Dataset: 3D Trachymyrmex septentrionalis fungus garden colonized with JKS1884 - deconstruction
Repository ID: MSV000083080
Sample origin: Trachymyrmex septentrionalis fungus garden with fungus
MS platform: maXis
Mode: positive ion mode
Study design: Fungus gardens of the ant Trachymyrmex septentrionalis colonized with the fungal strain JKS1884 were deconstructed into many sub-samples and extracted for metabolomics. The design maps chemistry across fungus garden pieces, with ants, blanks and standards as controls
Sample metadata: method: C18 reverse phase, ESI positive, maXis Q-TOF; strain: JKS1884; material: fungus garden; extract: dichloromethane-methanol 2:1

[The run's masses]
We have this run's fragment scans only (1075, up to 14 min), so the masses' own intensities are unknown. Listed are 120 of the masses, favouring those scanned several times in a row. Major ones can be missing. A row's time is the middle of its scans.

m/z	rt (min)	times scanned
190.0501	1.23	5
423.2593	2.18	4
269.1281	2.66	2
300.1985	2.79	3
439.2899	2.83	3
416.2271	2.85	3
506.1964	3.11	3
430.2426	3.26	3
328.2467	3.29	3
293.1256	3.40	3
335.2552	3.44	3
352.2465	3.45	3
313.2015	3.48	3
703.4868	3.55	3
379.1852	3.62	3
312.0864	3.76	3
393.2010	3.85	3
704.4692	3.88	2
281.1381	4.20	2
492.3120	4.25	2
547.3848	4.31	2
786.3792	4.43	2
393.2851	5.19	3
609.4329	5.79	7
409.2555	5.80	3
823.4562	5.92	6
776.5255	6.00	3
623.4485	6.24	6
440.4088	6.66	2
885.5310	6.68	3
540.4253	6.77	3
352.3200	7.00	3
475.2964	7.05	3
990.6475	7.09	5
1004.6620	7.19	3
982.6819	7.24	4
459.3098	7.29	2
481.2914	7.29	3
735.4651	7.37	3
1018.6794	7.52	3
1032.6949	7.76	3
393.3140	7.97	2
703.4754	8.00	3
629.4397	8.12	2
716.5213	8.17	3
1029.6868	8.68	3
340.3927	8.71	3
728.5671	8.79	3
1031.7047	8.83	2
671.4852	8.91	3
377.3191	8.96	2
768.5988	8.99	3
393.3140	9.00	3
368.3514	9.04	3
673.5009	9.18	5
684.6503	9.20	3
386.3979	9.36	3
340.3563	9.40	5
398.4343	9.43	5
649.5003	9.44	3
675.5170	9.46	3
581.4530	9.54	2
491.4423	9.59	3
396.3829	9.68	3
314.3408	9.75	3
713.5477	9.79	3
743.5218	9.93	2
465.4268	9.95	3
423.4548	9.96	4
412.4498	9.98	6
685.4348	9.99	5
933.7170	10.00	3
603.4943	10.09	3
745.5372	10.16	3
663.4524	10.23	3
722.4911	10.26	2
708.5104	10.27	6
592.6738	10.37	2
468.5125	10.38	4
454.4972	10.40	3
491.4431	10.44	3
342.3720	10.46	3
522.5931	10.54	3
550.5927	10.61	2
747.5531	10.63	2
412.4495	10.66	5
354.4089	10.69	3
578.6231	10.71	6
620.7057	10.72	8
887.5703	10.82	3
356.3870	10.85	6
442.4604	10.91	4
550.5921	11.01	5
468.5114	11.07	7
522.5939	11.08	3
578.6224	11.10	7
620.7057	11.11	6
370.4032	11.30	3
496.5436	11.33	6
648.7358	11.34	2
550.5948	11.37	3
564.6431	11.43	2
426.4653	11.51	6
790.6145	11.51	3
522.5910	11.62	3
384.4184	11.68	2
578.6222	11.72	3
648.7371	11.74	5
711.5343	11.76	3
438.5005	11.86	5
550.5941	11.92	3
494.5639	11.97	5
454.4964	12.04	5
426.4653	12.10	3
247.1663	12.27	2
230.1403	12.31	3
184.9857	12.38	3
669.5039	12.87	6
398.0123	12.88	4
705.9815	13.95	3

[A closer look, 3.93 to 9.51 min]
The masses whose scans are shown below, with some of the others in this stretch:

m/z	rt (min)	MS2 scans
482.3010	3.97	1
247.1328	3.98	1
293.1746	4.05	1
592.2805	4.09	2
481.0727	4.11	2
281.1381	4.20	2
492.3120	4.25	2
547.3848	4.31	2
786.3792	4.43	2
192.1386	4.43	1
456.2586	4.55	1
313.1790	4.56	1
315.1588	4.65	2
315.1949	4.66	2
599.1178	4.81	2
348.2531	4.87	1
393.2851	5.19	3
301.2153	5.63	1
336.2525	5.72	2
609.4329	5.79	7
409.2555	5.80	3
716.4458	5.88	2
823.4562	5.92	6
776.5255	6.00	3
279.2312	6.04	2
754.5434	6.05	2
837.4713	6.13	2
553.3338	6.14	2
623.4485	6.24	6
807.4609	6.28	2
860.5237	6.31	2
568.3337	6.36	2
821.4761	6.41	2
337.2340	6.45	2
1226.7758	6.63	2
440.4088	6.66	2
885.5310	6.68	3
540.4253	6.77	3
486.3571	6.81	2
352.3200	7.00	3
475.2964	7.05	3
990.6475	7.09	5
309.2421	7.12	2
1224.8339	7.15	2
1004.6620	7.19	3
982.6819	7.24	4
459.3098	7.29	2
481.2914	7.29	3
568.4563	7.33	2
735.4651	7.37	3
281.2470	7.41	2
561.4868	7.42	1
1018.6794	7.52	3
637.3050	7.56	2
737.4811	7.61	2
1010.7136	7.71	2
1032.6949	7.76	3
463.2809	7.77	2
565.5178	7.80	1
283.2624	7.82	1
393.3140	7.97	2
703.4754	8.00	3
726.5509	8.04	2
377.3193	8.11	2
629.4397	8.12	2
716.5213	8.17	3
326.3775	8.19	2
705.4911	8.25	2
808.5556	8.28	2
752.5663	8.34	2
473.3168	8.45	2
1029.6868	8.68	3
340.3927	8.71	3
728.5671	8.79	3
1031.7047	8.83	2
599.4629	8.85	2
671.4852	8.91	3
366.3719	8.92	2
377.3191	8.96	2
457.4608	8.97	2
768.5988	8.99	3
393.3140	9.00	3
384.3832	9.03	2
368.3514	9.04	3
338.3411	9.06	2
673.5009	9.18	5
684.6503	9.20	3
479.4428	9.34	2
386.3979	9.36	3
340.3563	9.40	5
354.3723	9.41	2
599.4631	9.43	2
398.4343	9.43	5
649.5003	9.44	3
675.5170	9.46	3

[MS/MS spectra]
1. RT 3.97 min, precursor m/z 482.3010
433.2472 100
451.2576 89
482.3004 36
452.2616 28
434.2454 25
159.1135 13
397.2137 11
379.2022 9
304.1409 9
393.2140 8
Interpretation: Tentative composition C28H40N3O4+. Estimated probability 0.58.
Candidates for C28H39N3O4 [M+H]+, with the chance of each: Citrinadin B, CNC12CN3C(C)CCCC3CC1(O)C(C)(C)C1(C2)C(=O)Nc2c(C(=O)C3OC3(C)C)cccc21 (0.34) | other (0.66)
Peak assignments: 159.1135 C7H15N2O2+ | 379.2022 C23H27N2O3+ loss of C5H13NO | 397.2137 C23H29N2O4+ loss of C5H11N | 433.2472 C27H33N2O3+ | 434.2454 C26H32N3O3+ | 451.2576 C27H35N2O4+ loss of CH5N | 482.3004 C28H40N3O4+ precursor

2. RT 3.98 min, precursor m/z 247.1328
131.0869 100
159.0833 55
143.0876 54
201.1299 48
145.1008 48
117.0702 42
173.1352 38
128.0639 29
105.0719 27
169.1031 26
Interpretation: Ion formula C15H19O3+; adduct and structure open. This scan alone may not settle the call.

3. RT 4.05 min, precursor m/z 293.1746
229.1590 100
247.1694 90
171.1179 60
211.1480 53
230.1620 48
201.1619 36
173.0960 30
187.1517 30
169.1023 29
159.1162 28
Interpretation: Ion C17H25O4+, likely [M+H]+ of C17H24O4; structure open. Estimated probability 0.95.
Candidates for C17H24O4 [M+H]+, with the chance of each: Aquilarabietic acid K, CC1(C(=O)O)CCCC2(C)C3CCC(=O)CC3C(=O)CC12 (0.37) | CC1(C(=O)O)CCCC2(C)C3CCC(=O)C(O)=C3CCC12 (0.06) | CC1(C(=O)O)CCCC2(C)C1CCC13OC1C(=O)CCC23 (0.04) | other (0.53)
Peak assignments: 159.1162 C12H15+ loss of C5H10O4 | 171.1179 C13H15+ loss of C4H10O4 | 173.0960 C12H13O+ loss of C5H12O3 | 211.1480 C16H19+ | 229.1590 C16H21O+ loss of CH2O2 + H2O | 247.1694 C16H23O2+ loss of CH2O2

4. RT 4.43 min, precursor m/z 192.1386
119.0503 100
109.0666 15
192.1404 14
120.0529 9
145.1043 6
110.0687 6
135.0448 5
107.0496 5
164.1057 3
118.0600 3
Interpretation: Ion formula C12H18NO+; adduct and structure open. Estimated probability 1.00.
Peak assignments: 107.0496 C7H7O+ loss of C5H11N | 119.0503 C8H7O+ loss of C4H11N | 192.1404 C12H18NO+ precursor

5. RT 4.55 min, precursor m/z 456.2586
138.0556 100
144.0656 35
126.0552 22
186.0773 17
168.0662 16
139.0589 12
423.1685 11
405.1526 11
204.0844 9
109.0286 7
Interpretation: Ion formula C23H38NO8+; adduct and structure open. Estimated probability 0.99.
Peak assignments: 109.0286 C6H5O2+ | 126.0552 C6H8NO2+ | 138.0556 C7H8NO2+ | 144.0656 C6H10NO3+ | 168.0662 C8H10NO3+ | 186.0773 C8H12NO4+

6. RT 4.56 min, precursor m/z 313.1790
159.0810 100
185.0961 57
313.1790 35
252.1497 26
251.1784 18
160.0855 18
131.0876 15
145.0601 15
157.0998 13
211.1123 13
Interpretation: Ion formula C20H25O3+; adduct and structure open. Estimated probability 0.97.
Peak assignments: 159.0810 C11H11O+ loss of C9H14O2 | 185.0961 C13H13O+ loss of C7H12O2 | 211.1123 C15H15O+ loss of C5H10O2 | 251.1784 C19H23+ loss of CH2O3 | 313.1790 C20H25O3+ precursor

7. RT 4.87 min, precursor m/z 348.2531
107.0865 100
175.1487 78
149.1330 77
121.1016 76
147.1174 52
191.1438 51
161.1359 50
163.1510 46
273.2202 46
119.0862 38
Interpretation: Ion formula C21H34NO3+; adduct and structure open. Estimated probability 1.00.
Peak assignments: 107.0865 C8H11+ | 119.0862 C9H11+ | 121.1016 C9H13+ | 147.1174 C11H15+ | 149.1330 C11H17+ loss of C10H17NO3 | 175.1487 C13H19+ loss of C8H15NO3 | 191.1438 C13H19O+ loss of C8H15NO2 | 273.2202 C19H29O+ loss of C2H5NO2

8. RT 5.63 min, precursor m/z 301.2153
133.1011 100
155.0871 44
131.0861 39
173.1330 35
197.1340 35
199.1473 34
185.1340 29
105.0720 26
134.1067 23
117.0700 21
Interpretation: Ion formula C20H29O2+; adduct and structure open. Estimated probability 1.00.
Peak assignments: 117.0700 C9H9+ loss of C11H20O2 | 131.0861 C10H11+ loss of C10H18O2 | 133.1011 C10H13+ loss of C10H16O2 | 173.1330 C13H17+ loss of C7H12O2 | 199.1473 C15H19+ loss of C5H10O2

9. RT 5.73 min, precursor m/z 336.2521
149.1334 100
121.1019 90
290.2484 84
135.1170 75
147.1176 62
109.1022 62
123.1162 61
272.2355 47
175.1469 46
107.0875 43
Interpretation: Ion C20H34NO3+, likely [M+H]+ of C20H33NO3; structure open. Estimated probability 0.84. Likely class: Prenol lipids.
Peak assignments: 109.1022 C8H13+ | 121.1019 C9H13+ | 123.1162 C9H15+ | 135.1170 C10H15+ | 147.1176 C11H15+ loss of C9H19NO3 | 149.1334 C11H17+ loss of C9H17NO3 | 290.2484 C19H32NO+ loss of CH2O2

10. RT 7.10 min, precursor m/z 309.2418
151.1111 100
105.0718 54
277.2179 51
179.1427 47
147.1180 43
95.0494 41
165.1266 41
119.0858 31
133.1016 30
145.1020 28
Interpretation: Ion formula C19H33O3+; adduct and structure open. Estimated probability 1.00.
Peak assignments: 95.0494 C6H7O+ | 119.0858 C9H11+ loss of C10H22O3 | 133.1016 C10H13+ loss of C9H20O3 | 145.1020 C11H13+ | 147.1180 C11H15+ loss of C8H18O3 | 151.1111 C10H15O+ loss of C9H18O2 | 179.1427 C12H19O+ loss of C7H14O2 | 277.2179 C18H29O2+ loss of CH4O

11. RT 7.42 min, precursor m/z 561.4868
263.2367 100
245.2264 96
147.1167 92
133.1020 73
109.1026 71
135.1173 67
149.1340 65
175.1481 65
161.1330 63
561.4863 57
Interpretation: Ion formula C36H65O4+; adduct and structure open. Estimated probability 1.00. Likely class: Fatty Acyls.
Peak assignments: 133.1020 C10H13+ | 135.1173 C10H15+ | 147.1167 C11H15+ | 161.1330 C12H17+ | 175.1481 C13H19+ | 245.2264 C18H29+ | 263.2367 C18H31O+ | 561.4863 C36H65O4+ precursor

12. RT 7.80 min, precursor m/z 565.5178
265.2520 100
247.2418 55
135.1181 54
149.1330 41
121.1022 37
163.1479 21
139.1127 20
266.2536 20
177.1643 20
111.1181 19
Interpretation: Ion formula C36H69O4+; adduct and structure open. Estimated probability 1.00.
Peak assignments: 121.1022 C9H13+ | 139.1127 C9H15O+ | 149.1330 C11H17+ | 163.1479 C12H19+ | 177.1643 C13H21+ | 247.2418 C18H31+ | 265.2520 C18H33O+

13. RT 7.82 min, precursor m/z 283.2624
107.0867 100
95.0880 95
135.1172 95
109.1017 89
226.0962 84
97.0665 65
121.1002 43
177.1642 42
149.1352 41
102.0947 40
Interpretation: Likely the lipid FA 18:1 (C18H34O2, [M+H]+). Much of the strong signal is not assigned to this ion.

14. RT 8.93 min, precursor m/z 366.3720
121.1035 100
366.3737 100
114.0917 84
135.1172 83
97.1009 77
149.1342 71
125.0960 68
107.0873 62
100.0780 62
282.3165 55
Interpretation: Ion formula C24H48NO+; adduct and structure open.

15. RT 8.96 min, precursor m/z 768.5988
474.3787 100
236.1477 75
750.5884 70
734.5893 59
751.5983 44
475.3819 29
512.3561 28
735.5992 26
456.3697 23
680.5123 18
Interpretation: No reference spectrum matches. No confident formula. Neutral losses: H2O to 750.5884.

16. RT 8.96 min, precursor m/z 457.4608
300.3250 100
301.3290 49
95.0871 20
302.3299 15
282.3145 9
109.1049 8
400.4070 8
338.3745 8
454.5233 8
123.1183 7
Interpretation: Ion formula C29H61O3+; adduct and structure open. This scan alone may not settle the call. Much of the strong signal is not assigned to this ion.

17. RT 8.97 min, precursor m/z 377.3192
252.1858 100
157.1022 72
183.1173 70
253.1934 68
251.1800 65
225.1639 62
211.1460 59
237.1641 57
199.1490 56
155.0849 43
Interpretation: Tentative composition C28H41+. Estimated probability 0.73.
Candidates, with the chance of each: CC(C)C(C)C=CC(C)C1CC=C2C3=C(CCC21C)C1(C)CCC(O)CC1=CC3 as [M+H-H2O]+ (0.08) | CC(C)C(C)C=CC(C)C1CCC2C3=CC=C4C=CCCC4(C)C3=CCC21C as [M+H]+ (0.07) | other (0.85)
Peak assignments: 155.0849 C12H11+ | 157.1022 C12H13+ | 183.1173 C14H15+ loss of C14H26 | 199.1490 C15H19+ loss of C13H22 | 225.1639 C17H21+ loss of C11H20 | 237.1641 C18H21+ loss of C10H20 | 251.1800 C19H23+ loss of C9H18

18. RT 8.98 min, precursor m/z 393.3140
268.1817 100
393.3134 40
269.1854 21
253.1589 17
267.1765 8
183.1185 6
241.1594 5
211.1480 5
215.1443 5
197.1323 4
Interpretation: Tentative composition C28H41O+. This scan alone may not settle the call. Estimated probability 0.74.
Candidates, with the chance of each: 1alpha,25-dihydroxyvitamin D2, C=C1C(=CC=C2CCCC3(C)C2CCC3C(C)C=CC(C)C(C)(C)O)CC(O)CC1O as [M+H-2H2O]+ (0.14) | ergosta-7,9(11),22-trien-3beta,5beta,6beta-triol, CC(C)C(C)C=CC(C)C1CCC2C3=CC(O)C4(O)CC(O)CCC4(C)C3=CCC21C as [M+H-2H2O]+ (0.04) | C=C(C=CC(C)C1CCC2C3=CC=C4CCCCC4(C)C3CCC21C)C(C)C=O as [M+H]+ (0.03) | other (0.79)
Peak assignments: 197.1323 C15H17+ loss of C13H24O | 211.1480 C16H19+ loss of C12H22O | 215.1443 C15H19O+ loss of C13H22 | 241.1594 C17H21O+ loss of C11H20 | 253.1589 C18H21O+ loss of C10H20 | 268.1817 C19H24O+• | 393.3134 C28H41O+ precursor

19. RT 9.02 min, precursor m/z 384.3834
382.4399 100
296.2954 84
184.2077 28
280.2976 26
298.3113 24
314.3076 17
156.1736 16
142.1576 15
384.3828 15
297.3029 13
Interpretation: Ion formula C24H50NO2+; adduct and structure open. This scan alone may not settle the call.

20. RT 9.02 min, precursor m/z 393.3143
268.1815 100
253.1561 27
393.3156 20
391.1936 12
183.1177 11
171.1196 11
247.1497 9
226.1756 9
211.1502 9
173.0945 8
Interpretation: Tentative composition C28H41O+. Estimated probability 0.69.
Candidates, with the chance of each: Ergosta-4,6,8(14),22-tetraen-3-one, CC(C)C(C)C=CC(C)C1CCC2=C3C=CC4=CC(=O)CCC4(C)C3CCC21C as [M+H]+ (0.32) | 1alpha,25-dihydroxyvitamin D2, C=C1C(=CC=C2CCCC3(C)C2CCC3C(C)C=CC(C)C(C)(C)O)CC(O)CC1O as [M+H-2H2O]+ (0.05) | ergosta-4,6,8,22-tetraen-3-one, CC(C)C(C)C=CC(C)C1CCC2C3=C(CCC21C)C1(C)CCC(=O)C=C1C=C3 as [M+H]+ (0.04) | other (0.59)
Peak assignments: 183.1177 C14H15+ | 268.1815 C19H24O+• | 393.3156 C28H41O+ precursor

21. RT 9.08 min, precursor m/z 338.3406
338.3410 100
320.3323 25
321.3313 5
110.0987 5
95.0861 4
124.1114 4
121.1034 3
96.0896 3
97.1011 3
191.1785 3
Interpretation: Ion C22H44NO+, likely [M+H]+ of C22H43NO; structure open. Estimated probability 0.87.
Peak assignments: 95.0861 C7H11+ | 97.1011 C7H13+ | 124.1114 C8H14N+ | 320.3323 C22H42N+ loss of H2O | 338.3410 C22H44NO+ precursor

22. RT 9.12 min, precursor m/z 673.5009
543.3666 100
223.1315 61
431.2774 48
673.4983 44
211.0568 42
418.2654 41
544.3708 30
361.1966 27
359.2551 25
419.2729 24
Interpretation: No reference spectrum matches. No confident formula.

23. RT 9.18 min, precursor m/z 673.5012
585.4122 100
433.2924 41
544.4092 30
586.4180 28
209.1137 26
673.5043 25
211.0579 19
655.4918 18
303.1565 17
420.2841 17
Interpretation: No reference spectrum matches. No confident formula. Neutral losses: H2O to 655.4918.

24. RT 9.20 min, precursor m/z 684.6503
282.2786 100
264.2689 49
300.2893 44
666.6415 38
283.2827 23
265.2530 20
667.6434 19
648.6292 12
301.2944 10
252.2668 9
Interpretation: Tentatively the lipid Cer 42:0;O4 (C42H85NO5, [M+H]+). Estimated probability 0.53.
Peak assignments: 264.2689 C18H34N+ | 265.2530 C18H33O+ | 282.2786 C18H36NO+ | 300.2893 C18H38NO2+ | 648.6292 C42H82NO3+ loss of 2 H2O | 666.6415 C42H84NO4+ loss of H2O

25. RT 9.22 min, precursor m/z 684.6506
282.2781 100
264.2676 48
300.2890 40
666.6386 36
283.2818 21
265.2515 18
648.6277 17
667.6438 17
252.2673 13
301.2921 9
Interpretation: Tentatively the lipid Cer 42:0;O4 (C42H85NO5, [M+H]+). Estimated probability 0.53.
Peak assignments: 264.2676 C18H34N+ | 265.2515 C18H33O+ | 282.2781 C18H36NO+ | 300.2890 C18H38NO2+ | 648.6277 C42H82NO3+ loss of 2 H2O | 666.6386 C42H84NO4+ loss of H2O

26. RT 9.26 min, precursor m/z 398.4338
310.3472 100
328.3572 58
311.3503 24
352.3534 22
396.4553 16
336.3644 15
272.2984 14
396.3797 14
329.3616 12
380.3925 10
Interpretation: Tentative composition C26H56NO+. Estimated probability 0.60.
Peak assignments: 310.3472 C21H44N+ loss of C5H12O | 328.3572 C21H46NO+ loss of C5H10 | 336.3644 C23H46N+

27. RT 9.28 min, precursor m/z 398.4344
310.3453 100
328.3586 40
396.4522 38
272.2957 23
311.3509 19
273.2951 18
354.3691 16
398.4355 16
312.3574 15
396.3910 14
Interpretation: Tentative composition C26H56NO+.

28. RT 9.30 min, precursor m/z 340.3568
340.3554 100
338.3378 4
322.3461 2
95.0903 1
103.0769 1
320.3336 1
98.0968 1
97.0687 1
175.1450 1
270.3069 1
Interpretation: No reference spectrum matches. No confident formula. Neutral losses: H2O to 322.3461. Small ions: 98.0968 C6H12N+.

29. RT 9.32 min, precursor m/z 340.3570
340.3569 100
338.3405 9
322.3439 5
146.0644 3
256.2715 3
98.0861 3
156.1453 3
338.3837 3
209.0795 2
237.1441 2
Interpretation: Tentative composition C22H46NO+.

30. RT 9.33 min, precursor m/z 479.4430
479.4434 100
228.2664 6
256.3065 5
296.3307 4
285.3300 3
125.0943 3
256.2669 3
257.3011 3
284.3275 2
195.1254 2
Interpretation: Ion formula C29H60NaO3+; adduct and structure open. This ion alone may not settle the call.

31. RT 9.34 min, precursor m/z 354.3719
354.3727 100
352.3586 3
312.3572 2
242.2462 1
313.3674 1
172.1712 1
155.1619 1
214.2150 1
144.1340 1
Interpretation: Ion formula C23H48NO+; adduct and structure open. This scan alone may not settle the call.

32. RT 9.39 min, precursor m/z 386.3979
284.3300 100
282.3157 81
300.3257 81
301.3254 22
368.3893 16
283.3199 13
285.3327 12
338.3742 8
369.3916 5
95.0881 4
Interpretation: Ion C24H52NO2+, likely [M+H]+ of C24H51NO2; structure open. Estimated probability 0.72.
Peak assignments: 282.3157 C19H40N+ loss of C5H12O2 | 284.3300 C19H42N+ loss of C5H10O2 | 300.3257 C19H42NO+ loss of C5H10O | 368.3893 C24H50NO+ loss of H2O

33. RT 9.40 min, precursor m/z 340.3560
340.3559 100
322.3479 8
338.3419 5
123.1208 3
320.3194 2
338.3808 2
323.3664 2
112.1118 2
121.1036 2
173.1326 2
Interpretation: Tentative composition C22H46NO+.

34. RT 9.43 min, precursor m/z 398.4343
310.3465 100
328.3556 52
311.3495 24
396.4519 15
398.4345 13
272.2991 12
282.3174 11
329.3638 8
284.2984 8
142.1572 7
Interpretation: Tentative composition C26H56NO+. This scan alone may not settle the call. Estimated probability 0.84.
Peak assignments: 282.3174 C19H40N+ loss of C7H16O | 310.3465 C21H44N+ loss of C5H12O | 398.4345 C26H56NO+ precursor

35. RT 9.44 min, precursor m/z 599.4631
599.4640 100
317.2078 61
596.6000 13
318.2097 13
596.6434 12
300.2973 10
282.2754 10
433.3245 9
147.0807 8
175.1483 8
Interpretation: Tentative composition C38H63O5+. This scan alone may not settle the call.

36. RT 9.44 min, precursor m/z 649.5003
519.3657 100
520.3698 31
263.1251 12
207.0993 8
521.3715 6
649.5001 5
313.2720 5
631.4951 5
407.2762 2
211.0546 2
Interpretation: Tentative composition C37H70NaO7+. This scan alone may not settle the call. Estimated probability 0.76.
Peak assignments: 207.0993 C10H16NaO3+ | 263.1251 C13H20NaO4+ | 519.3657 C29H52NaO6+ loss of C8H18O | 631.4951 C37H68NaO6+ loss of H2O | 649.5001 C37H70NaO7+ precursor

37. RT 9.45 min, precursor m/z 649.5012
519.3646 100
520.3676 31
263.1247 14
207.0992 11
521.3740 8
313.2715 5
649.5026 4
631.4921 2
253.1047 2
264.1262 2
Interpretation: Tentative composition C37H70NaO7+. This scan alone may not settle the call. Estimated probability 0.76.
Peak assignments: 207.0992 C10H16NaO3+ | 263.1247 C13H20NaO4+ | 519.3646 C29H52NaO6+ loss of C8H18O | 649.5026 C37H70NaO7+ precursor

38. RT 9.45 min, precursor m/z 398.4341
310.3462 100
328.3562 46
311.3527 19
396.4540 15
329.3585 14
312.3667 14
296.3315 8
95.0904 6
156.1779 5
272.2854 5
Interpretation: Tentative composition C26H56NO+. This scan alone may not settle the call. Estimated probability 0.83.
Peak assignments: 296.3315 C20H42N+ loss of C6H14O | 310.3462 C21H44N+ loss of C5H12O | 328.3562 C21H46NO+ loss of C5H10

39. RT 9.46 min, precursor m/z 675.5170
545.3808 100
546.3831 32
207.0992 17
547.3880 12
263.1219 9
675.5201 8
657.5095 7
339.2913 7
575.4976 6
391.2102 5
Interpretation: Tentative composition C39H72NaO7+. Estimated probability 0.51.
Peak assignments: 207.0992 C10H16NaO3+ | 339.2913 C21H39O3+ | 391.2102 C20H32NaO6+ | 545.3808 C31H54NaO6+ loss of C8H18O | 657.5095 C39H70NaO6+ loss of H2O | 675.5201 C39H72NaO7+ precursor

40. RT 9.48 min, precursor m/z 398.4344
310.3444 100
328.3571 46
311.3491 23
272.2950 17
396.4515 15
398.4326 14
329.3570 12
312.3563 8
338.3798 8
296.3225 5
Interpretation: Tentative composition C26H56NO+. This scan alone may not settle the call.

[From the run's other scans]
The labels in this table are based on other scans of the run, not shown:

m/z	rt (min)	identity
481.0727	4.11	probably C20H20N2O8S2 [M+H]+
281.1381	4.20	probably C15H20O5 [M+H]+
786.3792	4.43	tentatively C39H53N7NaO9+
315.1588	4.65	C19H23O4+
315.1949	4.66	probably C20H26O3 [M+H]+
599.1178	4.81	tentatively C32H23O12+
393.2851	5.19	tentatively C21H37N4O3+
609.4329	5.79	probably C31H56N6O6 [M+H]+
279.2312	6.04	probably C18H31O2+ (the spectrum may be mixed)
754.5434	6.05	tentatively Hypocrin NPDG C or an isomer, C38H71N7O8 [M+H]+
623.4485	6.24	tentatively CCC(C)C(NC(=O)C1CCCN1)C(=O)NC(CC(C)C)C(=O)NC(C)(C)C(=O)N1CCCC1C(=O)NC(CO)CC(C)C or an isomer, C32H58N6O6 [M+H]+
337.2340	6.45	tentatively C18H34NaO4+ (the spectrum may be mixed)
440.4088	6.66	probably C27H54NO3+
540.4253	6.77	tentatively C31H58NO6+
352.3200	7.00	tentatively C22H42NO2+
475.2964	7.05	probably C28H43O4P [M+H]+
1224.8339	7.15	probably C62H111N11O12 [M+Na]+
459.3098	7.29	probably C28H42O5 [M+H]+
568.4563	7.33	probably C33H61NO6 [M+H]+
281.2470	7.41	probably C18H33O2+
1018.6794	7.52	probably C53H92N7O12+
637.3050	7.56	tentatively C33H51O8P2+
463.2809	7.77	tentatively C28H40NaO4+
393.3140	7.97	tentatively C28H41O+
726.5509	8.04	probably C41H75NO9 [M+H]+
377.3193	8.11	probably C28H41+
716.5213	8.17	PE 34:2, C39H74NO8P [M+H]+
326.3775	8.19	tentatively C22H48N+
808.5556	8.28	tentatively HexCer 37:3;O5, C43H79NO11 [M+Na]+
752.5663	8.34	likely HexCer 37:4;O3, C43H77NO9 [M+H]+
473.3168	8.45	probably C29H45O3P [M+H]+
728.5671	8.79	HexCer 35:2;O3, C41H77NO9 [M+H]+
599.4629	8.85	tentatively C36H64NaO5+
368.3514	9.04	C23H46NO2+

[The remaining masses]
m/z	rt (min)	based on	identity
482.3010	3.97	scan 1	tentatively C28H40N3O4+
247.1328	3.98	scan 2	probably C15H19O3+
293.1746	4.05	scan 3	probably C17H24O4 [M+H]+
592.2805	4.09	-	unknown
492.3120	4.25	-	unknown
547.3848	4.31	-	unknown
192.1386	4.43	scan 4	C12H18NO+
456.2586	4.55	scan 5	C23H38NO8+
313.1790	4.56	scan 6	C20H25O3+
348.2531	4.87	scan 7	C21H34NO3+
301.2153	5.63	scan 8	C20H29O2+
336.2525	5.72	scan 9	probably C20H33NO3 [M+H]+
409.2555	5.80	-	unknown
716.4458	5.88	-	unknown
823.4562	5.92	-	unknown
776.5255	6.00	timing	probably [M+Na]+ of the molecule that gives 754.5434 (tentatively Hypocrin NPDG C or an isomer)
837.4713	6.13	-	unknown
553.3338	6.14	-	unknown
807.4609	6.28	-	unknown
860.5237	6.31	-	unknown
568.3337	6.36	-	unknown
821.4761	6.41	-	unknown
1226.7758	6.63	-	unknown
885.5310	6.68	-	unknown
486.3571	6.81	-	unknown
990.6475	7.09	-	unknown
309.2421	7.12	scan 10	C19H33O3+
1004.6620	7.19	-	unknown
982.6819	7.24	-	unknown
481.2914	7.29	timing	probably [M+Na]+ of the molecule that gives 459.3098 (C28H42O5)
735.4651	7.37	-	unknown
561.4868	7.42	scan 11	C36H65O4+
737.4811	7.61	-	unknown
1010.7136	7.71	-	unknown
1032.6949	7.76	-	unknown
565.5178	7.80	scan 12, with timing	probably [2M+H]+ of the molecule that gives 283.2624 (likely FA 18:1)
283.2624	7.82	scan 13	likely FA 18:1, C18H34O2 [M+H]+ (the spectrum may be mixed)
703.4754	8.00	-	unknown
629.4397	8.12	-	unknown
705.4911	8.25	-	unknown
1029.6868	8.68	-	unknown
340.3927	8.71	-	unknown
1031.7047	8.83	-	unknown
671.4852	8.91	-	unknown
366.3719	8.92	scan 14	probably C24H48NO+
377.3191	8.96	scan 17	tentatively C28H41+
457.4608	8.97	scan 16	probably C29H61O3+ (the spectrum may be mixed)
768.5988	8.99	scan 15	unknown
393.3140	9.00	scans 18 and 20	tentatively C28H41O+
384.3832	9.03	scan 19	probably C24H50NO2+
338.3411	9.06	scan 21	probably C22H43NO [M+H]+
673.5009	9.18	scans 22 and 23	unknown
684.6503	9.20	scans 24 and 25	tentatively Cer 42:0;O4, C42H85NO5 [M+H]+
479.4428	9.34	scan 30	probably C29H60NaO3+
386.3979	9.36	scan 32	probably C24H51NO2 [M+H]+
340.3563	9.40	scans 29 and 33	tentatively C22H46NO+
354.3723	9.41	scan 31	probably C23H48NO+
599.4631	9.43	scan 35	tentatively C38H63O5+
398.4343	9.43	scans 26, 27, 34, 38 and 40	tentatively C26H56NO+
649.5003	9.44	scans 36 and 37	tentatively C37H70NaO7+
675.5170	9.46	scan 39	tentatively C39H72NaO7+

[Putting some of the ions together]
- At 6.05 min, 2 masses probably come from one molecule, tentatively Hypocrin NPDG C or an isomer (C38H71N7O8): 754.5434 [M+H]+ and 776.5255 [M+Na]+.
- At 7.29 min, 2 masses probably come from one molecule, C28H42O5: 459.3098 [M+H]+ and 481.2914 [M+Na]+.
- At 7.82 min, 2 masses probably come from one molecule, likely FA 18:1 (C18H34O2): 283.2624 [M+H]+ and 565.5178 [2M+H]+.